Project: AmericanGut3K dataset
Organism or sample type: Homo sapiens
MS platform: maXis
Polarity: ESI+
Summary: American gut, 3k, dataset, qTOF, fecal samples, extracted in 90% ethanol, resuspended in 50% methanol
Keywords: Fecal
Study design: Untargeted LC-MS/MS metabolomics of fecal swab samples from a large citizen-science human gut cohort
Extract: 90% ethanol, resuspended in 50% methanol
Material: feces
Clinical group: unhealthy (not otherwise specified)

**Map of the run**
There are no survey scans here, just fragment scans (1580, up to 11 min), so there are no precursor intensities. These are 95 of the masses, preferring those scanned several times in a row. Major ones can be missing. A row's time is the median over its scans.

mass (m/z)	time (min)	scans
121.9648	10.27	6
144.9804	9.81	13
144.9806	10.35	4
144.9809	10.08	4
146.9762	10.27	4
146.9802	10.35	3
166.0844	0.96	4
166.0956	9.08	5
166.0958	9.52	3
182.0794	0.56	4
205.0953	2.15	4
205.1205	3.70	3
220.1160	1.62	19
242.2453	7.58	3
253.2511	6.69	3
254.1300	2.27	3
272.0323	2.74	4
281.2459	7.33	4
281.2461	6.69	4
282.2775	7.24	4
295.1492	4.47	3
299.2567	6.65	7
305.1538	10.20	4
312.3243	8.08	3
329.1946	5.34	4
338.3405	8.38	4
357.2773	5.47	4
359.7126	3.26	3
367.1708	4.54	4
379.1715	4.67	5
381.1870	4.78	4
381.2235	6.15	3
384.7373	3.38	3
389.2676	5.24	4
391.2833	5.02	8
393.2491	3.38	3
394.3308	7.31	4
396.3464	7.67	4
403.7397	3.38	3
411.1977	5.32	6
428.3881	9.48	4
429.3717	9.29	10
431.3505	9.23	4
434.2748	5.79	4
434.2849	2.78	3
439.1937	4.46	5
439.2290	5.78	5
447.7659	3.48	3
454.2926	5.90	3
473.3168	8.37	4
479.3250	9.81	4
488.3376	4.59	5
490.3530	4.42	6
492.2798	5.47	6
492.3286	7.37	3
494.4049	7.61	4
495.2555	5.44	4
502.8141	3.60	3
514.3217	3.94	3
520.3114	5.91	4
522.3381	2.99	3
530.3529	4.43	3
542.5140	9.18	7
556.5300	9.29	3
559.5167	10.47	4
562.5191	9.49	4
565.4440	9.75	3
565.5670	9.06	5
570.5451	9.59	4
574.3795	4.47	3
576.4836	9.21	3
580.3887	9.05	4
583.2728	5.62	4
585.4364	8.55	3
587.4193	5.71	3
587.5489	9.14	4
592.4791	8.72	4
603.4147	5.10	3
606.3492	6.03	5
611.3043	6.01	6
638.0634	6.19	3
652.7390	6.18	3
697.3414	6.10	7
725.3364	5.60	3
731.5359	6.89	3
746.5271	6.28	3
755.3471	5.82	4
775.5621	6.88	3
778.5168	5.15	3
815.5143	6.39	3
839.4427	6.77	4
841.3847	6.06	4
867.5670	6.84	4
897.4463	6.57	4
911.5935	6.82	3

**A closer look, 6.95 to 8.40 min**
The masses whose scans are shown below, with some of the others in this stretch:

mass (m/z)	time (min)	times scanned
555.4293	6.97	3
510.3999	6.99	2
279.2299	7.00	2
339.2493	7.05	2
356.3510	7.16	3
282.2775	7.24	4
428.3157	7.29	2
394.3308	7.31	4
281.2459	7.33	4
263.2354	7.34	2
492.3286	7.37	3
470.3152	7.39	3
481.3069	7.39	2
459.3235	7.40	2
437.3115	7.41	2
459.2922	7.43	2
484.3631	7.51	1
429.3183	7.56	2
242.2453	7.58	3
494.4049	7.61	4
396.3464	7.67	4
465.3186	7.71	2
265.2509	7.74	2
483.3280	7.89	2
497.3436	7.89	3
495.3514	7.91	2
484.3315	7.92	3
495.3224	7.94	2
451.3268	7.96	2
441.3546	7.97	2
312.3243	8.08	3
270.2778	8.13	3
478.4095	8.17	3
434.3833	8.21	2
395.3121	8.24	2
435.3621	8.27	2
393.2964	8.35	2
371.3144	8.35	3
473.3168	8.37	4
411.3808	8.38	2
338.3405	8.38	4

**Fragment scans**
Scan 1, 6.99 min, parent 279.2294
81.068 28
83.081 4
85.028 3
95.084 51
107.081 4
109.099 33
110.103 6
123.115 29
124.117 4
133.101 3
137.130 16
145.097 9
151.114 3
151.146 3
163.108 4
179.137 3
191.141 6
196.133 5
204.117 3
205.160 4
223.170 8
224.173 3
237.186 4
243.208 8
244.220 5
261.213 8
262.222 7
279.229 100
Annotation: Best ion formula, uncertain: C18H31O2+. (p = 0.80).
Annotated peaks: 279.229 = C18H31O2+ precursor; 243.208 = C18H27+ (loss of 2 H2O); 191.141 = C13H19O+ (loss of C5H12O); 163.108 = C11H15O+ (loss of C7H16O); 151.146 = C11H19+ (loss of C7H12O2); 137.130 = C10H17+ (loss of C8H14O2); 133.101 = C10H13+ (loss of C8H18O2); 123.115 = C9H15+ (loss of C9H16O2); 109.099 = C8H13+ (loss of C10H18O2); 95.084 = C7H11+ (loss of C11H20O2); 85.028 = C4H5O2+ (loss of C14H26); 81.068 = C6H9+ (loss of C12H22O2)

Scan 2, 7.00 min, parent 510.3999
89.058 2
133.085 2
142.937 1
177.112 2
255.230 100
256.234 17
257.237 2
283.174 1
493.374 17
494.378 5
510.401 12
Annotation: [M+NH4]+ of C26H52O8; a weak lead is CCCCCCCCCCCCCC(=O)OCCOCCOCCOCCOCCOCCO or something close to it. (p = 0.60). Class: Fatty Acyls.
Annotated peaks: 510.401 = C26H56NO8+ precursor; 493.374 = C26H53O8+ (loss of NH3); 255.230 = C16H31O2+

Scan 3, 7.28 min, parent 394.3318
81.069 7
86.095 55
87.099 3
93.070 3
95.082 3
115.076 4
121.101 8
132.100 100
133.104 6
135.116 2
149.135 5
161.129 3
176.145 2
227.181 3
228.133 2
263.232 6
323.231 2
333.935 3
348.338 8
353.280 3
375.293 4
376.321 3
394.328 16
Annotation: [M+H]+ of C24H43NO3. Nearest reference: FA 18:2 amide of leucine; the fit is partial. Compound class: N-acyl amide.
Annotated peaks: 394.328 = C24H44NO3+ precursor; 161.129 = C12H17+; 135.116 = C10H15+; 132.100 = C6H14NO2+; 121.101 = C9H13+; 93.070 = C7H9+; 86.095 = C5H12N+; 81.069 = C6H9+

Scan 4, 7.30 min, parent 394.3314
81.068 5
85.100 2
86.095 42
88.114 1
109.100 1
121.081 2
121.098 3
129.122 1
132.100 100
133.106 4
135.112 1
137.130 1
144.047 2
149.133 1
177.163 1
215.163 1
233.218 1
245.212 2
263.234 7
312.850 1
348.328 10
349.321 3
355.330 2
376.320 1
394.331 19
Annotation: Composition C24H44NO3+; not identified further. (p = 1.00). Class: Carboxylic acids and derivatives.
Annotated peaks: 394.331 = C24H44NO3+ precursor; 263.234 = C18H31O+ (loss of C6H13NO2); 132.100 = C6H14NO2+; 86.095 = C5H12N+; 81.068 = C6H9+

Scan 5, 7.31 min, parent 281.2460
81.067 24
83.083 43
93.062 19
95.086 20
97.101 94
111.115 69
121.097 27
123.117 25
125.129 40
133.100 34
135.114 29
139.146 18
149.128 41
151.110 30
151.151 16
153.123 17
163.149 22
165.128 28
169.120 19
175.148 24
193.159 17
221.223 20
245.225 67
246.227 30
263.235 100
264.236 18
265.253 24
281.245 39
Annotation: Composition C18H33O2+; not identified further. (p = 1.00). Class: Fatty Acyls.
Annotated peaks: 281.245 = C18H33O2+ precursor; 263.235 = C18H31O+ (loss of H2O); 245.225 = C18H29+ (loss of 2 H2O); 221.223 = C16H29+ (loss of C2H4O2); 169.120 = C10H17O2+ (loss of C8H16); 151.110 = C10H15O+ (loss of C8H18O); 139.146 = C10H19+ (loss of C8H14O2); 135.114 = C10H15+ (loss of C8H18O2); 133.100 = C10H13+; 125.129 = C9H17+ (loss of C9H16O2); 123.117 = C9H15+ (loss of C9H18O2); 111.115 = C8H15+ (loss of C10H18O2); 97.101 = C7H13+ (loss of C11H20O2); 95.086 = C7H11+ (loss of C11H22O2)

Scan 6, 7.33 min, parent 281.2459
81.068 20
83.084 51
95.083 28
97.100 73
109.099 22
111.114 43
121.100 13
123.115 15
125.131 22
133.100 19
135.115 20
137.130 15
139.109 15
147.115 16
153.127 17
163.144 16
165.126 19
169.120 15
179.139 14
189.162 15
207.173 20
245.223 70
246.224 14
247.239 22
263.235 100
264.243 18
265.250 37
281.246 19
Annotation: C18H33O2+; most likely C18H32O2 as [M+H]+. No structure assigned. (p = 0.83). Class: Fatty Acyls.
Annotated peaks: 281.246 = C18H33O2+ precursor; 263.235 = C18H31O+ (loss of H2O); 245.223 = C18H29+ (loss of 2 H2O); 207.173 = C14H23O+ (loss of C4H10O); 169.120 = C10H17O2+ (loss of C8H16); 165.126 = C11H17O+ (loss of C7H16O); 153.127 = C10H17O+ (loss of C8H16O); 147.115 = C11H15+; 139.109 = C9H15O+ (loss of C9H18O); 137.130 = C10H17+ (loss of C8H16O2); 135.115 = C10H15+ (loss of C8H18O2); 133.100 = C10H13+; 125.131 = C9H17+ (loss of C9H16O2); 123.115 = C9H15+ (loss of C9H18O2); 121.100 = C9H13+ (loss of C9H20O2); 111.114 = C8H15+ (loss of C10H18O2); 109.099 = C8H13+ (loss of C10H20O2); 97.100 = C7H13+ (loss of C11H20O2); 95.083 = C7H11+ (loss of C11H22O2); 83.084 = C6H11+ (loss of C12H22O2); 81.068 = C6H9+

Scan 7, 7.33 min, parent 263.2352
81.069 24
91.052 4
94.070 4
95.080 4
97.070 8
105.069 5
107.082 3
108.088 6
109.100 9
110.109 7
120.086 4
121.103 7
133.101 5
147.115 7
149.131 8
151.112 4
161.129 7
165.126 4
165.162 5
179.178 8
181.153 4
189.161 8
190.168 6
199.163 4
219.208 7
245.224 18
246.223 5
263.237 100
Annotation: Composition C18H31O+; not identified further. May be an in-source fragment. (p = 0.98).
Annotated peaks: 263.237 = C18H31O+ precursor; 245.224 = C18H29+ (loss of H2O); 219.208 = C16H27+ (loss of C2H4O); 189.161 = C14H21+ (loss of C4H10O); 179.178 = C13H23+ (loss of C5H8O); 165.162 = C12H21+ (loss of C6H10O); 165.126 = C11H17O+ (loss of C7H14); 161.129 = C12H17+ (loss of C6H14O); 151.112 = C10H15O+ (loss of C8H16); 149.131 = C11H17+ (loss of C7H14O); 147.115 = C11H15+ (loss of C7H16O); 133.101 = C10H13+ (loss of C8H18O); 109.100 = C8H13+ (loss of C10H18O); 105.069 = C8H9+ (loss of C10H22O); 91.052 = C7H7+ (loss of C11H24O); 81.069 = C6H9+ (loss of C12H22O)

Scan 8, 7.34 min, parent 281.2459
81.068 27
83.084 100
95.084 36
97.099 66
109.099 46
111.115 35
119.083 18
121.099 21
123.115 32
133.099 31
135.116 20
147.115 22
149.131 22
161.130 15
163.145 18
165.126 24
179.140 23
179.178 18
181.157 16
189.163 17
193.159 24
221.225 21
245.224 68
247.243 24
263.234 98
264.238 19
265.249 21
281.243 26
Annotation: Composition C18H33O2+; not identified further. (p = 1.00). Class: Fatty Acyls.
Annotated peaks: 281.243 = C18H33O2+ precursor; 263.234 = C18H31O+ (loss of H2O); 245.224 = C18H29+ (loss of 2 H2O); 221.225 = C16H29+ (loss of C2H4O2); 193.159 = C13H21O+ (loss of C5H12O); 181.157 = C12H21O+ (loss of C6H12O); 179.178 = C13H23+ (loss of C5H10O2); 179.140 = C12H19O+ (loss of C6H14O); 165.126 = C11H17O+ (loss of C7H16O); 163.145 = C12H19+ (loss of C6H14O2); 149.131 = C11H17+ (loss of C7H16O2); 147.115 = C11H15+; 135.116 = C10H15+ (loss of C8H18O2); 133.099 = C10H13+; 123.115 = C9H15+ (loss of C9H18O2); 121.099 = C9H13+ (loss of C9H20O2); 119.083 = C9H11+; 111.115 = C8H15+ (loss of C10H18O2); 109.099 = C8H13+ (loss of C10H20O2); 97.099 = C7H13+ (loss of C11H20O2); 95.084 = C7H11+ (loss of C11H22O2); 83.084 = C6H11+ (loss of C12H22O2); 81.068 = C6H9+

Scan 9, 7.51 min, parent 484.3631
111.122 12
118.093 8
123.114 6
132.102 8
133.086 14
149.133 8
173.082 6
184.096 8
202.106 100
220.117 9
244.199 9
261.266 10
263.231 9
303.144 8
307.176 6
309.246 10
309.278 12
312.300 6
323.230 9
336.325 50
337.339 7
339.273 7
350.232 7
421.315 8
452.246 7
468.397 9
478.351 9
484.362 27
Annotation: Best ion formula, uncertain: C27H50NO6+. A better scan would help confirm this. (p = 0.79).
Annotated peaks: 484.362 = C27H50NO6+ precursor; 337.339 = C23H45O+ (loss of C4H5NO5); 336.325 = C22H42NO+ (loss of C5H8O5); 309.278 = C20H37O2+ (loss of C7H13NO4); 263.231 = C18H31O+; 220.117 = C9H18NO5+; 202.106 = C9H16NO4+; 184.096 = C9H14NO3+; 149.133 = C11H17+; 132.102 = C6H14NO2+; 123.114 = C9H15+

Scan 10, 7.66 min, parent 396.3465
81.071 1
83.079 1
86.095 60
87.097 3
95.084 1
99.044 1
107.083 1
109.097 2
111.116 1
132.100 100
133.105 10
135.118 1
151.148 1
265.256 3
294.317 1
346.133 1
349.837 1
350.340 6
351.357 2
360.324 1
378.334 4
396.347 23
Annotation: C24H45NO3, seen as [M+H]+: FA 18:1 amide of leucine. Belongs to N-acyl amide.
Annotated peaks: 396.347 = C24H46NO3+ precursor; 350.340 = C23H44NO+ (loss of CH2O2); 151.148 = C11H19+; 132.100 = C6H14NO2+; 111.116 = C8H15+; 107.083 = C8H11+; 95.084 = C7H11+; 86.095 = C5H12N+; 81.071 = C6H9+

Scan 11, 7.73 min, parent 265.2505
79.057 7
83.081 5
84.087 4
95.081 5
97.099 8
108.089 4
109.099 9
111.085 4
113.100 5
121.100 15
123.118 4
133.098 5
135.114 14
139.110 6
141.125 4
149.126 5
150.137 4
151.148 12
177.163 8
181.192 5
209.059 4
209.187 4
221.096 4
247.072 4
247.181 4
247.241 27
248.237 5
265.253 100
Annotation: Composition C18H33O+; not identified further. (p = 0.99).
Annotated peaks: 265.253 = C18H33O+ precursor; 247.241 = C18H31+ (loss of H2O); 209.187 = C14H25O+ (loss of C4H8); 181.192 = C13H25+ (loss of C5H8O); 177.163 = C13H21+ (loss of C5H12O); 151.148 = C11H19+ (loss of C7H14O); 141.125 = C9H17O+ (loss of C9H16); 139.110 = C9H15O+ (loss of C9H18); 135.114 = C10H15+ (loss of C8H18O); 133.098 = C10H13+; 121.100 = C9H13+ (loss of C9H20O); 109.099 = C8H13+ (loss of C10H20O); 97.099 = C7H13+ (loss of C11H20O)

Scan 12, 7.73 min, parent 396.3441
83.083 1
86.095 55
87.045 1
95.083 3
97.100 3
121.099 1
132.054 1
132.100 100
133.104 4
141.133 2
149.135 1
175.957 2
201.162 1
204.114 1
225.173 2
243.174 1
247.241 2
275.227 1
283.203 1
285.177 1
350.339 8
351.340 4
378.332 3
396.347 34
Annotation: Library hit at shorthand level: FA 18:1 amide of leucine | C24H45NO3 | [M+H]+. The chain is known only by its carbons and double bonds. Compound class: N-acyl amide.
Annotated peaks: 396.347 = C24H46NO3+ precursor; 350.339 = C23H44NO+ (loss of CH2O2); 247.241 = C18H31+ (loss of C6H15NO3); 132.100 = C6H14NO2+; 121.099 = C9H13+; 97.100 = C7H13+; 95.083 = C7H11+; 86.095 = C5H12N+

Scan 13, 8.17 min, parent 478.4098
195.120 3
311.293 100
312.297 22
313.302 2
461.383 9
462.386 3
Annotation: Composition C26H56NO6+; not identified further. Much of the strong signal is not assigned to this ion.

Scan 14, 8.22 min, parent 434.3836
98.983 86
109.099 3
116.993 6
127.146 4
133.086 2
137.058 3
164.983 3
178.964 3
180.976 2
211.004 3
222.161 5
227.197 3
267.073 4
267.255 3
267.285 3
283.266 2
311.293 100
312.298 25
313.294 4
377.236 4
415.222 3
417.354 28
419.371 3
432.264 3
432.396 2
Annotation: Composition C24H52NO5+; not identified further. Much of the strong signal is not assigned to this ion.

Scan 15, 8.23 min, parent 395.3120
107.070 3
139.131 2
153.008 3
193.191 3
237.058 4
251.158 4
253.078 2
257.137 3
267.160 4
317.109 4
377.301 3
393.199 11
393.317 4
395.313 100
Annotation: Best ion formula, uncertain: C24H43O4+. A better scan would help confirm this.

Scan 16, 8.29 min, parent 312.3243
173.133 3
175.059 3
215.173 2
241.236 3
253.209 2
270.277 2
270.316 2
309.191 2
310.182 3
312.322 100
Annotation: Composition C20H42NO+; not identified further. A better scan would help confirm this.

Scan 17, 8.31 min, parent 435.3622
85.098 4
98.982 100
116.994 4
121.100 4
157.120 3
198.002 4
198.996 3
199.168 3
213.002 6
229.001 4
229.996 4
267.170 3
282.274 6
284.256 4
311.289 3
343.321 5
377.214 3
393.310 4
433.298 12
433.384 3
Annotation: [M+H]+ of C24H51O4P; best candidate, uncertain: Tris(2-ethylhexyl)phosphate, CCCCC(CC)COP(=O)(OCC(CC)CCCC)OCC(CC)CCCC. (p = 0.53). Class: Organic phosphoric acids and derivatives. A better scan would help confirm this.
Possible structures for C24H51O4P [M+H]+ (probability): Tris(2-ethylhexyl)phosphate, CCCCC(CC)COP(=O)(OCC(CC)CCCC)OCC(CC)CCCC (53%); didodecyl hydrogen phosphate, CCCCCCCCCCCCOP(=O)(O)OCCCCCCCCCCCC (5%); none of these (42%)
Annotated peaks: 121.100 = C9H13+; 98.982 = H4O4P+

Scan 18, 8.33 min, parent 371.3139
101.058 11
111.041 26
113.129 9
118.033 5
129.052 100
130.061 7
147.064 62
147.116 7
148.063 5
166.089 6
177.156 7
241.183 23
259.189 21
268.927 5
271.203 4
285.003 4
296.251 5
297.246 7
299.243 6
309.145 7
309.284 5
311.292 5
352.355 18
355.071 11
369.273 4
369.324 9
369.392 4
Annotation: Composition C22H43O4+; not identified further. A better scan would help confirm this. (p = 0.97).
Annotated peaks: 311.292 = C20H39O2+ (loss of C2H4O2); 259.189 = C14H27O4+ (loss of C8H16); 147.116 = C11H15+; 147.064 = C6H11O4+; 129.052 = C6H9O3+; 101.058 = C5H9O2+

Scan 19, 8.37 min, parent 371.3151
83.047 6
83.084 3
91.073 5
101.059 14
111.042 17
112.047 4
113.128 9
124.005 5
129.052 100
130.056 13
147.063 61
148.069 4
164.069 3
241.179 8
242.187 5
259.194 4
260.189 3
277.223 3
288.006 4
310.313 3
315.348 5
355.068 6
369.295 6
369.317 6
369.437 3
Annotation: Formula C22H42O4, ion [M+H]+. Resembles Di(2-ethylhexyl) adipate (CCCCC(CC)COC(=O)CCCCC(=O)OCC(CC)CCCC) but not peak for peak; possibly an isomer. Class: Fatty Acyls.
Annotated peaks: 241.179 = C14H25O3+ (loss of C8H18O); 147.063 = C6H11O4+; 129.052 = C6H9O3+; 111.042 = C6H7O2+; 101.059 = C5H9O2+

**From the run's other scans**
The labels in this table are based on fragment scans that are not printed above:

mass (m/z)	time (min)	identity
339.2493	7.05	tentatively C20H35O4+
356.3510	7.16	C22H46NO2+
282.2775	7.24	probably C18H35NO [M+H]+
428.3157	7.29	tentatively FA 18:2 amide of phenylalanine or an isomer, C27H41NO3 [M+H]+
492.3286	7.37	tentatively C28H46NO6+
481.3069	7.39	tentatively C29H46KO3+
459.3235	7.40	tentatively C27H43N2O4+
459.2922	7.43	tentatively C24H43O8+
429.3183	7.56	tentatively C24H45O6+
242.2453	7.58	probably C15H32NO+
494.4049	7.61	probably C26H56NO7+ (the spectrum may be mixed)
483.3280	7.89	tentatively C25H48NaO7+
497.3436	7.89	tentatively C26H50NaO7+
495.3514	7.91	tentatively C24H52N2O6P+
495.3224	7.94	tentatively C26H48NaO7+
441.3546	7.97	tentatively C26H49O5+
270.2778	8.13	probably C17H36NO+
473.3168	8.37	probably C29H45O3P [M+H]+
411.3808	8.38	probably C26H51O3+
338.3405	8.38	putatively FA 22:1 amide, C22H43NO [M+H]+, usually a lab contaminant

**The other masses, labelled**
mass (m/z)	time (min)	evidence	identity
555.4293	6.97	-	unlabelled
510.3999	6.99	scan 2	tentatively CCCCCCCCCCCCCC(=O)OCCOCCOCCOCCOCCOCCO or an isomer, C26H52O8 [M+NH4]+, usually a lab contaminant
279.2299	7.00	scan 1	tentatively C18H31O2+
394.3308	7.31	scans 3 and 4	tentatively FA 18:2 amide of leucine or an isomer, C24H43NO3 [M+H]+
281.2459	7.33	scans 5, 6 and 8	probably C18H32O2 [M+H]+
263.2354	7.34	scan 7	C18H31O+
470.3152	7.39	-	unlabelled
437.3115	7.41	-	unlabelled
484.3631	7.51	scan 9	tentatively C27H50NO6+
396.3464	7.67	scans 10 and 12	putatively FA 18:1 amide of leucine, C24H45NO3 [M+H]+
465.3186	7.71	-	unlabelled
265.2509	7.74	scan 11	C18H33O+
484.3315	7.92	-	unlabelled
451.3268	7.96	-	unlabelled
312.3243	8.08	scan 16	probably C20H42NO+
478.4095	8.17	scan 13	probably C26H56NO6+ (the spectrum may be mixed)
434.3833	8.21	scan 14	probably C24H52NO5+ (the spectrum may be mixed)
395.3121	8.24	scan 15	tentatively C24H43O4+
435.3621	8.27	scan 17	tentatively Tris(2-ethylhexyl)phosphate, C24H51O4P [M+H]+, usually a lab contaminant
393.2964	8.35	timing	probably [M+Na]+ of the molecule that gives 371.3144 (tentatively Di(2-ethylhexyl) adipate or an isomer), usually a lab contaminant
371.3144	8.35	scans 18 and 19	tentatively Di(2-ethylhexyl) adipate or an isomer, C22H42O4 [M+H]+, usually a lab contaminant

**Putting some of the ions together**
- At 8.35 min, 2 masses probably come from one molecule, tentatively Di(2-ethylhexyl) adipate or an isomer (C22H42O4), usually a lab contaminant: 371.3144 [M+H]+ and 393.2964 [M+Na]+.